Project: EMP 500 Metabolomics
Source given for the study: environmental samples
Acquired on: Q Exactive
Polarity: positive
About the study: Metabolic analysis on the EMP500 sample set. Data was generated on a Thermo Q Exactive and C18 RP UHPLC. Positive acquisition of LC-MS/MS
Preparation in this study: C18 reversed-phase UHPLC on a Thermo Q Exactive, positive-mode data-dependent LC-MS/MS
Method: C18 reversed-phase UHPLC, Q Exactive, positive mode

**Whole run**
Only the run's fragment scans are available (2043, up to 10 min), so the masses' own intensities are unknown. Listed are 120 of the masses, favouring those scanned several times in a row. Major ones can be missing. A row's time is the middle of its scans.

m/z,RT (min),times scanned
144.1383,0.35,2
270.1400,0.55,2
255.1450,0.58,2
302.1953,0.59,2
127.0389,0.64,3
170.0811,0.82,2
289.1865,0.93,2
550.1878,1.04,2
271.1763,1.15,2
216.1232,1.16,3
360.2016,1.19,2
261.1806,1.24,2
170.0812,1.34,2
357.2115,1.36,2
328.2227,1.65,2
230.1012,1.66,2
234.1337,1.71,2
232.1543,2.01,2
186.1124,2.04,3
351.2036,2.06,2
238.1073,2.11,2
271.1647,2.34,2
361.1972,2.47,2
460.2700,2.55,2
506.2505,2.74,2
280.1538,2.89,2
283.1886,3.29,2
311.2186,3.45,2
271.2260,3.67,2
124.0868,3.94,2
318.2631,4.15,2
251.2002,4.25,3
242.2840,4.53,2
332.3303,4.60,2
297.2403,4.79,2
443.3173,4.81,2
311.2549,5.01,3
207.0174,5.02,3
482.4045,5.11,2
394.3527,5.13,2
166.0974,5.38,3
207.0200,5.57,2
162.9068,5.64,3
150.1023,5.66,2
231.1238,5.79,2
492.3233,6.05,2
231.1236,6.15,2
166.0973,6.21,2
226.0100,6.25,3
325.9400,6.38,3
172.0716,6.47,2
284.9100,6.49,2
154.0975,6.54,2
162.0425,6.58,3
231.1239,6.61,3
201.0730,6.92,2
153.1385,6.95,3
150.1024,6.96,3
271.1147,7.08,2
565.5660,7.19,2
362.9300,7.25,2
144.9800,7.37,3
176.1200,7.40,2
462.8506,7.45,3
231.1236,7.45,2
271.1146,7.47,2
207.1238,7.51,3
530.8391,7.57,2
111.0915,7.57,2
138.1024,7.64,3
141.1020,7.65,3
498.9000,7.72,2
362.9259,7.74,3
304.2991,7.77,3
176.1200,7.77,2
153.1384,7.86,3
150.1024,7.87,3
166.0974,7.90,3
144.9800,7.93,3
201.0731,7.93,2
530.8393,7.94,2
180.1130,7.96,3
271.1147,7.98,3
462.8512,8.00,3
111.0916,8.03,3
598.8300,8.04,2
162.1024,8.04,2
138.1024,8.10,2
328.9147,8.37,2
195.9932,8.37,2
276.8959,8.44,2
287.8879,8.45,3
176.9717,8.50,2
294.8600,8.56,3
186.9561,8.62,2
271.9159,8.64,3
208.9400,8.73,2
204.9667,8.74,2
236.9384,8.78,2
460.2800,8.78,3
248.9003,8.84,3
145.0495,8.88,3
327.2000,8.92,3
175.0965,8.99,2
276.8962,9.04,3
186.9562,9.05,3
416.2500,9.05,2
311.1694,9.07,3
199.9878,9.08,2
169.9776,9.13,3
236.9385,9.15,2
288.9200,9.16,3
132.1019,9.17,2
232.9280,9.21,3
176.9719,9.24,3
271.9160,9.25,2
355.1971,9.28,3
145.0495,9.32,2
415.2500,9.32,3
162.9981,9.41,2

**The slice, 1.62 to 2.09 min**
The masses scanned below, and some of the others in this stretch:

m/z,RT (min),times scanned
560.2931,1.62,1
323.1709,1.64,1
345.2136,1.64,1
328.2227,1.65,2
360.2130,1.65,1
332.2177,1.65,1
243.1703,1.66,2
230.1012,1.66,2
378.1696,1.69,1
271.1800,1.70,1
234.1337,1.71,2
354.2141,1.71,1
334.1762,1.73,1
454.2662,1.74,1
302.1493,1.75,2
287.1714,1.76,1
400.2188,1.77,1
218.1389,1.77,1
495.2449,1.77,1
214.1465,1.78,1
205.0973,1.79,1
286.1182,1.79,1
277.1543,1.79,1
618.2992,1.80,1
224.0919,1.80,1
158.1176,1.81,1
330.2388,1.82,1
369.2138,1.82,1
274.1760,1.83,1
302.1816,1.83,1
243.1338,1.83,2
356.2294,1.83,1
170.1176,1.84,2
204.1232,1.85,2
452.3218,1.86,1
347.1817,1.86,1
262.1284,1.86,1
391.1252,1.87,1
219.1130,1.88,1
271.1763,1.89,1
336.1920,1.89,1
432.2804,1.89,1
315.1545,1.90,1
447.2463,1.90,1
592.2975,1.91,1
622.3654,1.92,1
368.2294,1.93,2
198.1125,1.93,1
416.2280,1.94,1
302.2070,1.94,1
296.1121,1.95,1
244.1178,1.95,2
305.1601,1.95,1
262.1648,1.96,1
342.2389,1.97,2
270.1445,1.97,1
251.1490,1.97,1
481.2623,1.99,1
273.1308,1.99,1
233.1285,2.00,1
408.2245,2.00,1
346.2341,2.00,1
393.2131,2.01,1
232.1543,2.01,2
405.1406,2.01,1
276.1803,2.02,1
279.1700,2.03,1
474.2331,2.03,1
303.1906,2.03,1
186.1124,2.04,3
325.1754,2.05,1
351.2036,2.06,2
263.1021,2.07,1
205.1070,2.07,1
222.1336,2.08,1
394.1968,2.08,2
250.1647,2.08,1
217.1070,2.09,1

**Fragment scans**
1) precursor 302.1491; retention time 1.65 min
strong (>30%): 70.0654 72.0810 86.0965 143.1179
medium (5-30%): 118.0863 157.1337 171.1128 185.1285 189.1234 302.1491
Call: Likely prolyltryptophan, O=C(O)C(Cc1c[nH]c2ccccc12)NC(=O)C1CCCN1 or a close isomer (C16H19N3O3, [M+H]+). Likely class: Carboxylic acids and derivatives.

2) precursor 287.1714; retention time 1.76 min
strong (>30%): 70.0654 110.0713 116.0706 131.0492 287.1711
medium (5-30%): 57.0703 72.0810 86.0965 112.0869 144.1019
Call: Likely formula C12H22N4O4 ([M+H]+, ion C12H23N4O4+). Likely class: Carboxylic acids and derivatives.

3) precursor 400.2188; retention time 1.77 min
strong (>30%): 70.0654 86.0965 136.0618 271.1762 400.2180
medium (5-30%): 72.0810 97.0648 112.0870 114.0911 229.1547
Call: Likely formula C17H29N5O6 ([M+H]+, ion C17H30N5O6+).
Chance of each structure for C17H29N5O6 [M+H]+:
  CCCC=CC(=O)NC(CCCNC(=N)N)C(=O)NC(CCC(=O)O)C(=O)O (in silico) (0.19)
  none of these (0.81)

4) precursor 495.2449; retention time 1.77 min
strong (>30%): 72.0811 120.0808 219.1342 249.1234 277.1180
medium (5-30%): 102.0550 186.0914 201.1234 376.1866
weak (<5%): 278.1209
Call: Likely formula C23H34N4O8 ([M+H]+, ion C23H35N4O8+).

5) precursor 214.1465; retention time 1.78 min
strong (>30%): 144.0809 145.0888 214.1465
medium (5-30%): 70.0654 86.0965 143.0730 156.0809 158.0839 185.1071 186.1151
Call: Losses from the precursor: C2H4 to 186.1151, C4H8 to 158.0839. Fragments with one fitting formula: 156.0809 C11H10N+, 144.0809 C10H10N+.

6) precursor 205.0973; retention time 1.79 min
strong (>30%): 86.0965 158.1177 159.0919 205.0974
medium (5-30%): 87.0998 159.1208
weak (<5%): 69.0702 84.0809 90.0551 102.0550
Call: Likely formula C11H12N2O2 ([M+H]+, ion C11H13N2O2+).

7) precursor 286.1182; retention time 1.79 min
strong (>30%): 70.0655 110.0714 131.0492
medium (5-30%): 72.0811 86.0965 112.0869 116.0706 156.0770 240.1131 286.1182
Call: Likely formula C15H15N3O3 ([M+H]+, ion C15H16N3O3+).
Chance of each structure for C15H15N3O3 [M+H]+:
  O=C(C=Cc1ccccc1)NC(Cc1cnc[nH]1)C(=O)O (in silico) (0.13)
  none of these (0.87)

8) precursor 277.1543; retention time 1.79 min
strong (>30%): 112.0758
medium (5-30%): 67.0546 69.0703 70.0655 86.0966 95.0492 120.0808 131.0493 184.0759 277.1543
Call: Likely formula C15H20N2O3 ([M+H]+, ion C15H21N2O3+). Likely class: Carboxylic acids and derivatives.
Chance of each structure for C15H20N2O3 [M+H]+:
  NCCCC=CC(=O)NC(Cc1ccccc1)C(=O)O (in silico) (0.19)
  NC1CCC(C(=O)NC(Cc2ccccc2)C(=O)O)C1 (0.03)
  CC=C(CCN)C(=O)NC(Cc1ccccc1)C(=O)O (in silico) (0.03)
  none of these (0.75)

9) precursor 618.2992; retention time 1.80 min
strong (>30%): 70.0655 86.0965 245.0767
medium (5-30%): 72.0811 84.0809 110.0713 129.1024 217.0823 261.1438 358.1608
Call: Fragments with one fitting formula: 129.1024 C6H13N2O+, 86.0965 C5H12N+, 84.0809 C5H10N+, 72.0811 C4H10N+, 70.0655 C4H8N+.

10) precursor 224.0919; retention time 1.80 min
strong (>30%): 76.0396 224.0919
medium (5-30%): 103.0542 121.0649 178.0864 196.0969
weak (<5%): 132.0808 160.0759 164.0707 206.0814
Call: Likely formula C11H13NO4 ([M+H]+, ion C11H14NO4+). Likely class: Carboxylic acids and derivatives.
Chance of each structure for C11H13NO4 [M+H]+:
  O=C(O)CNC(=O)C(O)Cc1ccccc1 (in silico) (0.18)
  none of these (0.82)

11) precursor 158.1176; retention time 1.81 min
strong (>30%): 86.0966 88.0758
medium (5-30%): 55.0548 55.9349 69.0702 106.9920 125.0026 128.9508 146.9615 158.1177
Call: Best ion formula, uncertain: C8H16NO2+. A better scan would help confirm this.

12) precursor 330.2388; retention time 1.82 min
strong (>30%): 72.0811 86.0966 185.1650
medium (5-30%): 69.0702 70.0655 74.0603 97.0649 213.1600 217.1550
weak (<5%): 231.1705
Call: Likely formula C16H31N3O4 ([M+H]+, ion C16H32N3O4+).
Chance of each structure for C16H31N3O4 [M+H]+:
  Leu-Val-Val, CC(C)CC(N)C(=O)NC(C(=O)NC(C(=O)O)C(C)C)C(C)C (0.11)
  Ile-Val-Val, CCC(C)C(N)C(=O)NC(C(=O)NC(C(=O)O)C(C)C)C(C)C (0.05)
  Val-Ile-Val, CCC(C)C(NC(=O)C(N)C(C)C)C(=O)NC(C(=O)O)C(C)C (0.05)
  Val-Leu-Val, CC(C)CC(NC(=O)C(N)C(C)C)C(=O)NC(C(=O)O)C(C)C (0.03)
  none of these (0.76)

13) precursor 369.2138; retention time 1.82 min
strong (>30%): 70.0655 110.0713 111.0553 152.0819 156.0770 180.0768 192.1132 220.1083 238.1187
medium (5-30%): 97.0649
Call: Likely formula C17H28N4O5 ([M+H]+, ion C17H29N4O5+). Likely class: Carboxylic acids and derivatives.

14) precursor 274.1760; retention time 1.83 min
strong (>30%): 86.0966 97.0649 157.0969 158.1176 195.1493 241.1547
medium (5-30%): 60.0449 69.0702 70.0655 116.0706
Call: Best ion formula, uncertain: C12H24N3O4+.

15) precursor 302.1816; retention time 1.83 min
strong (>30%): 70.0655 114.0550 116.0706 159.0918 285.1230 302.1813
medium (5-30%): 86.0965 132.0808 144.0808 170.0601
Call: Fragments with one fitting formula: 86.0965 C5H12N+, 70.0655 C4H8N+.

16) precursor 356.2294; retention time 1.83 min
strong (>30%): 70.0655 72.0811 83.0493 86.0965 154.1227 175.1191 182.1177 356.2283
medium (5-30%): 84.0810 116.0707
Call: Best ion formula, uncertain: C15H34NO8+. A better scan would help confirm this.

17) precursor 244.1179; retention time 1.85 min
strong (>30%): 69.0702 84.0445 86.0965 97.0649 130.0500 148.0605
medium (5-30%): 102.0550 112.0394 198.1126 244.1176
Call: Likely formula C11H17NO5 ([M+H]+, ion C11H18NO5+). Likely class: Carboxylic acids and derivatives.

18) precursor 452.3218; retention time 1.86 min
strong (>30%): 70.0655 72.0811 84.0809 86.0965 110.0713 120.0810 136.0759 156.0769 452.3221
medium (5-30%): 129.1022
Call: Fragments with one fitting formula: 136.0759 C8H10NO+, 86.0965 C5H12N+, 84.0809 C5H10N+, 72.0811 C4H10N+, 70.0655 C4H8N+.

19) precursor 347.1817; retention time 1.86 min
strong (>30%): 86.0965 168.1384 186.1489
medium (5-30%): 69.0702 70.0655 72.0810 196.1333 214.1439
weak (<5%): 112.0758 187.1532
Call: Likely formula C15H26N2O7 ([M+H]+, ion C15H27N2O7+).

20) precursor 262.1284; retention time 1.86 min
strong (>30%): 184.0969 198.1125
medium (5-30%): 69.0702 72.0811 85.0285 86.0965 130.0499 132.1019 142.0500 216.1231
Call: Likely formula C11H19NO6 ([M+H]+, ion C11H20NO6+). Likely class: Carboxylic acids and derivatives.

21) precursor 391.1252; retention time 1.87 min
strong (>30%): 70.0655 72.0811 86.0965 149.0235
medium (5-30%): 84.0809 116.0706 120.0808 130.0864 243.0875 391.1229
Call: Tentatively Cc1cc2nc3c(=O)[nH]c(=O)nc-3n(CC(O)C(O)C(O)C(=O)O)c2cc1C or a related isomer (C17H18N4O7, [M+H]+). Likely class: Pteridines and derivatives.
Chance of each structure for C17H18N4O7 [M+H]+:
  Cc1cc2nc3c(=O)[nH]c(=O)nc-3n(CC(O)C(O)C(O)C(=O)O)c2cc1C (0.39)
  none of these (0.61)

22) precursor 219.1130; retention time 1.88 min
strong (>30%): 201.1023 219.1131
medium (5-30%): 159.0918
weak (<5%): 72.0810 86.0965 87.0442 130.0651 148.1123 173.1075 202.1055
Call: Likely formula C12H14N2O2 ([M+H]+, ion C12H15N2O2+).

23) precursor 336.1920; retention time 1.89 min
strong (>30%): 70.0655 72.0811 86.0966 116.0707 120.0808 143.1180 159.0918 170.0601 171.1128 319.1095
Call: Tentatively Leu-Phe-Gly, CC(C)CC(N)C(=O)NC(Cc1ccccc1)C(=O)NCC(=O)O or a related isomer (C17H25N3O4, [M+H]+). Likely class: Polypeptides. A better scan would help confirm this.
Chance of each structure for C17H25N3O4 [M+H]+:
  Leu-Phe-Gly, CC(C)CC(N)C(=O)NC(Cc1ccccc1)C(=O)NCC(=O)O (0.31)
  Ile-Phe-Gly, CCC(C)C(N)C(=O)NC(Cc1ccccc1)C(=O)NCC(=O)O (0.05)
  none of these (0.64)

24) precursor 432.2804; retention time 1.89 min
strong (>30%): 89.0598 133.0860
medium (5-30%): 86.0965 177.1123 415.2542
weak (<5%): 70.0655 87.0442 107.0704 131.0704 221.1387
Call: [M+NH4]+ of C18H38O10, probably Nonaethylene glycol, OCCOCCOCCOCCOCCOCCOCCOCCOCCO. Likely class: Organooxygen compounds.
Chance of each structure for C18H38O10 [M+NH4]+:
  Nonaethylene glycol, OCCOCCOCCOCCOCCOCCOCCOCCOCCO (0.88)
  none of these (0.12)

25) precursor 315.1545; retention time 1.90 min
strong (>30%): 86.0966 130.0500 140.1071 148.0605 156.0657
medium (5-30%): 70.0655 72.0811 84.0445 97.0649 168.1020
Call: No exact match. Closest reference: a known compound, CCCC=CC(=O)NC(CCC(=O)O)C(=O)O ([M+H]+ 244.1179), shifted by +71.0371 (+C3H5NO). 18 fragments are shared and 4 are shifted. So [M+H]+ of C14H22N2O6. The link is tentative.

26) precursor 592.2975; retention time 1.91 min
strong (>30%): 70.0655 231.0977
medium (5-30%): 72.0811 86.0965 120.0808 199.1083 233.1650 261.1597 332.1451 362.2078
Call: Likely formula C28H41N5O9 ([M+H]+, ion C28H42N5O9+).

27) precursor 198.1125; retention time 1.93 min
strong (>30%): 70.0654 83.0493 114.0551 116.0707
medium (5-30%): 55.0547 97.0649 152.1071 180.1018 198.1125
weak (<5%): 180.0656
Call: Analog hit: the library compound | CCC=CC(=O)NC(CC(C)C)C(=O)O | [M+H]+ | delta -16.0313 | -CH4. (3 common, 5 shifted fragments) Formula C10H15NO3, [M+H]+. Treat the relationship as a lead only.

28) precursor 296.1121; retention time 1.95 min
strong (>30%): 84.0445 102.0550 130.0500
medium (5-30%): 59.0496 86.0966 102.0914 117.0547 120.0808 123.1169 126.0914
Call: Likely formula C14H17NO6 ([M+H]+, ion C14H18NO6+). Likely class: Carboxylic acids and derivatives.
Chance of each structure for C14H17NO6 [M+H]+:
  O=C(O)CCC(NC(=O)C(O)Cc1ccccc1)C(=O)O (in silico) (0.13)
  none of these (0.87)

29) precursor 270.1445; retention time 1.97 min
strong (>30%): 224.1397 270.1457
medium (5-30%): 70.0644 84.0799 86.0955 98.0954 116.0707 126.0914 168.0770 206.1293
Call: Likely formula C12H19N3O4 ([M+H]+, ion C12H20N3O4+). Likely class: Carboxylic acids and derivatives.

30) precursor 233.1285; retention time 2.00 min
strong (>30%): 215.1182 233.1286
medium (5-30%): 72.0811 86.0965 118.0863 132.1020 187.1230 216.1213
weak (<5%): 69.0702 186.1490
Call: Composition C13H17N2O2+; not identified further.

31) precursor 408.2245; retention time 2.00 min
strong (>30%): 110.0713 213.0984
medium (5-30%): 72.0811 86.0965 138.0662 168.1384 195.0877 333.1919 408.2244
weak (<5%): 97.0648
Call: Likely formula C19H29N5O5 ([M+H]+, ion C19H30N5O5+). Likely class: Polypeptides.
Chance of each structure for C19H29N5O5 [M+H]+:
  CCCC=CC(=O)NC(C(=O)NC(Cc1cnc[nH]1)C(=O)NCC(=O)O)C(C)C (in silico) (0.14)
  none of these (0.86)

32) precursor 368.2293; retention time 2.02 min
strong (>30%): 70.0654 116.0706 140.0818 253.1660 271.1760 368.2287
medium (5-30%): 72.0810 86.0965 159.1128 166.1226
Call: Best ion formula, uncertain: C16H34NO8+. A better scan would help confirm this.

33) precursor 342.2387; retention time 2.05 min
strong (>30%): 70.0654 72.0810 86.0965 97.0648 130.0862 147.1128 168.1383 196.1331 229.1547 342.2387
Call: Composition C17H32N3O4+; not identified further.

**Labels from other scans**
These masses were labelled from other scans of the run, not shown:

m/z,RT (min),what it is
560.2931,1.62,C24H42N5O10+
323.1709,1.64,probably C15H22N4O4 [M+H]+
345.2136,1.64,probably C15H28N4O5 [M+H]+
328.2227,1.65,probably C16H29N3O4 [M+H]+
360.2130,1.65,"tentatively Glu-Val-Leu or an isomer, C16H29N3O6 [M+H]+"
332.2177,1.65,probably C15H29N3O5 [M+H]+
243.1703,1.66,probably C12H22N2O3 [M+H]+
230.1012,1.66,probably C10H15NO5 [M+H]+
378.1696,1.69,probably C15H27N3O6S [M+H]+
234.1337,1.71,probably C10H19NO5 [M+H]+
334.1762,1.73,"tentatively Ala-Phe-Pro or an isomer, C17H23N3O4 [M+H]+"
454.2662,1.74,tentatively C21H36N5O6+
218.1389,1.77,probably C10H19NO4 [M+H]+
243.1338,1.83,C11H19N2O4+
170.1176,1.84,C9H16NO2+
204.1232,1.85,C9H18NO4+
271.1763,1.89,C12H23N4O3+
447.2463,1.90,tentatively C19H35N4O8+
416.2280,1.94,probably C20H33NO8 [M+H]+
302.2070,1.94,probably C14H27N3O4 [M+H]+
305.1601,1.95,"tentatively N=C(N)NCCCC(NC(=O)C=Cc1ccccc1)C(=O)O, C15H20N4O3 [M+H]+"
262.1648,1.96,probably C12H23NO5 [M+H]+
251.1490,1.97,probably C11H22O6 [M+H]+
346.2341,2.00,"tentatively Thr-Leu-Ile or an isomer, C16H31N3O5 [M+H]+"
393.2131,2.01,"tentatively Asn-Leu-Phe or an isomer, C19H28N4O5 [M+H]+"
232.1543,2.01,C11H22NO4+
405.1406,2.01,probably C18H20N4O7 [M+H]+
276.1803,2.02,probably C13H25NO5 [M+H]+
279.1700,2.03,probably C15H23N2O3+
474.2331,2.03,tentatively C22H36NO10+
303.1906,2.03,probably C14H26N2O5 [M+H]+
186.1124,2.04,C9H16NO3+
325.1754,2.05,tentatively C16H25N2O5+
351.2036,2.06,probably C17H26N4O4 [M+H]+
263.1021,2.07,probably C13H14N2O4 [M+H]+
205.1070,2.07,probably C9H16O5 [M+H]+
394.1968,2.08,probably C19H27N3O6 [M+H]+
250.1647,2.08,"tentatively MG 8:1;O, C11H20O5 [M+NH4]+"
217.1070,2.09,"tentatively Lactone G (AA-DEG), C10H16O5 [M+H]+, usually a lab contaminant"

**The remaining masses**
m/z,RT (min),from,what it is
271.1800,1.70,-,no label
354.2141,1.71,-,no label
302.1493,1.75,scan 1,"likely prolyltryptophan or an isomer, C16H19N3O3 [M+H]+"
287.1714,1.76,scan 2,probably C12H22N4O4 [M+H]+
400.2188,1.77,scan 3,probably C17H29N5O6 [M+H]+
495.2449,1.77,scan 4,probably C23H34N4O8 [M+H]+
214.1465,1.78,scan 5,no label
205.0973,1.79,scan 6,probably C11H12N2O2 [M+H]+
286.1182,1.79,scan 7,probably C15H15N3O3 [M+H]+
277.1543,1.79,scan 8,probably C15H20N2O3 [M+H]+
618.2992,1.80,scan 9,no label
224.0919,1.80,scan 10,probably C11H13NO4 [M+H]+
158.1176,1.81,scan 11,tentatively C8H16NO2+
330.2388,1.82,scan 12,probably C16H31N3O4 [M+H]+
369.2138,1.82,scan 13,probably C17H28N4O5 [M+H]+
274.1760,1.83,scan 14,tentatively C12H24N3O4+
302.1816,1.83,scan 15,no label
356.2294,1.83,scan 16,tentatively C15H34NO8+
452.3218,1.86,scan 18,no label
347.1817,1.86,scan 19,probably C15H26N2O7 [M+H]+
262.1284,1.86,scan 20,probably C11H19NO6 [M+H]+
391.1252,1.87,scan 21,"tentatively Cc1cc2nc3c(=O)[nH]c(=O)nc-3n(CC(O)C(O)C(O)C(=O)O)c2cc1C or an isomer, C17H18N4O7 [M+H]+"
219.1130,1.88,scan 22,probably C12H14N2O2 [M+H]+
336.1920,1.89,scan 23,"tentatively Leu-Phe-Gly or an isomer, C17H25N3O4 [M+H]+"
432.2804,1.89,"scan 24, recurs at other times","likely Nonaethylene glycol, C18H38O10 [M+NH4]+, usually a lab contaminant (perhaps background, or a peak's tail)"
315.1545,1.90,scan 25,probably C14H22N2O6 [M+H]+
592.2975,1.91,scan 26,probably C28H41N5O9 [M+H]+
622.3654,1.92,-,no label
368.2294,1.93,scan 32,tentatively C16H34NO8+
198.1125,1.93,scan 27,probably C10H15NO3 [M+H]+
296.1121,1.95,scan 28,probably C14H17NO6 [M+H]+
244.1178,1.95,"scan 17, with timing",probably [M+H-H2O]+ of the molecule that gives 262.1284 (C11H19NO6)
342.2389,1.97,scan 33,C17H32N3O4+
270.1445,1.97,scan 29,probably C12H19N3O4 [M+H]+
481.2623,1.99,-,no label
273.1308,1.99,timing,probably [M+Na]+ of the molecule that gives 251.1490 (C11H22O6)
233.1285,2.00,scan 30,C13H17N2O2+
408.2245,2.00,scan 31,probably C19H29N5O5 [M+H]+
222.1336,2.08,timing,probably [M+NH4]+ of the molecule that gives 205.1070 (C9H16O5)

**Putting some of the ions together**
- At 1.86 min, 2 masses probably come from one molecule, C11H19NO6: 262.1284 [M+H]+ and 244.1178 [M+H-H2O]+.
- At 1.97 min, 2 masses probably come from one molecule, C11H22O6: 251.1490 [M+H]+ and 273.1308 [M+Na]+.
- At 2.07 min, 2 masses probably come from one molecule, C9H16O5: 205.1070 [M+H]+ and 222.1336 [M+NH4]+.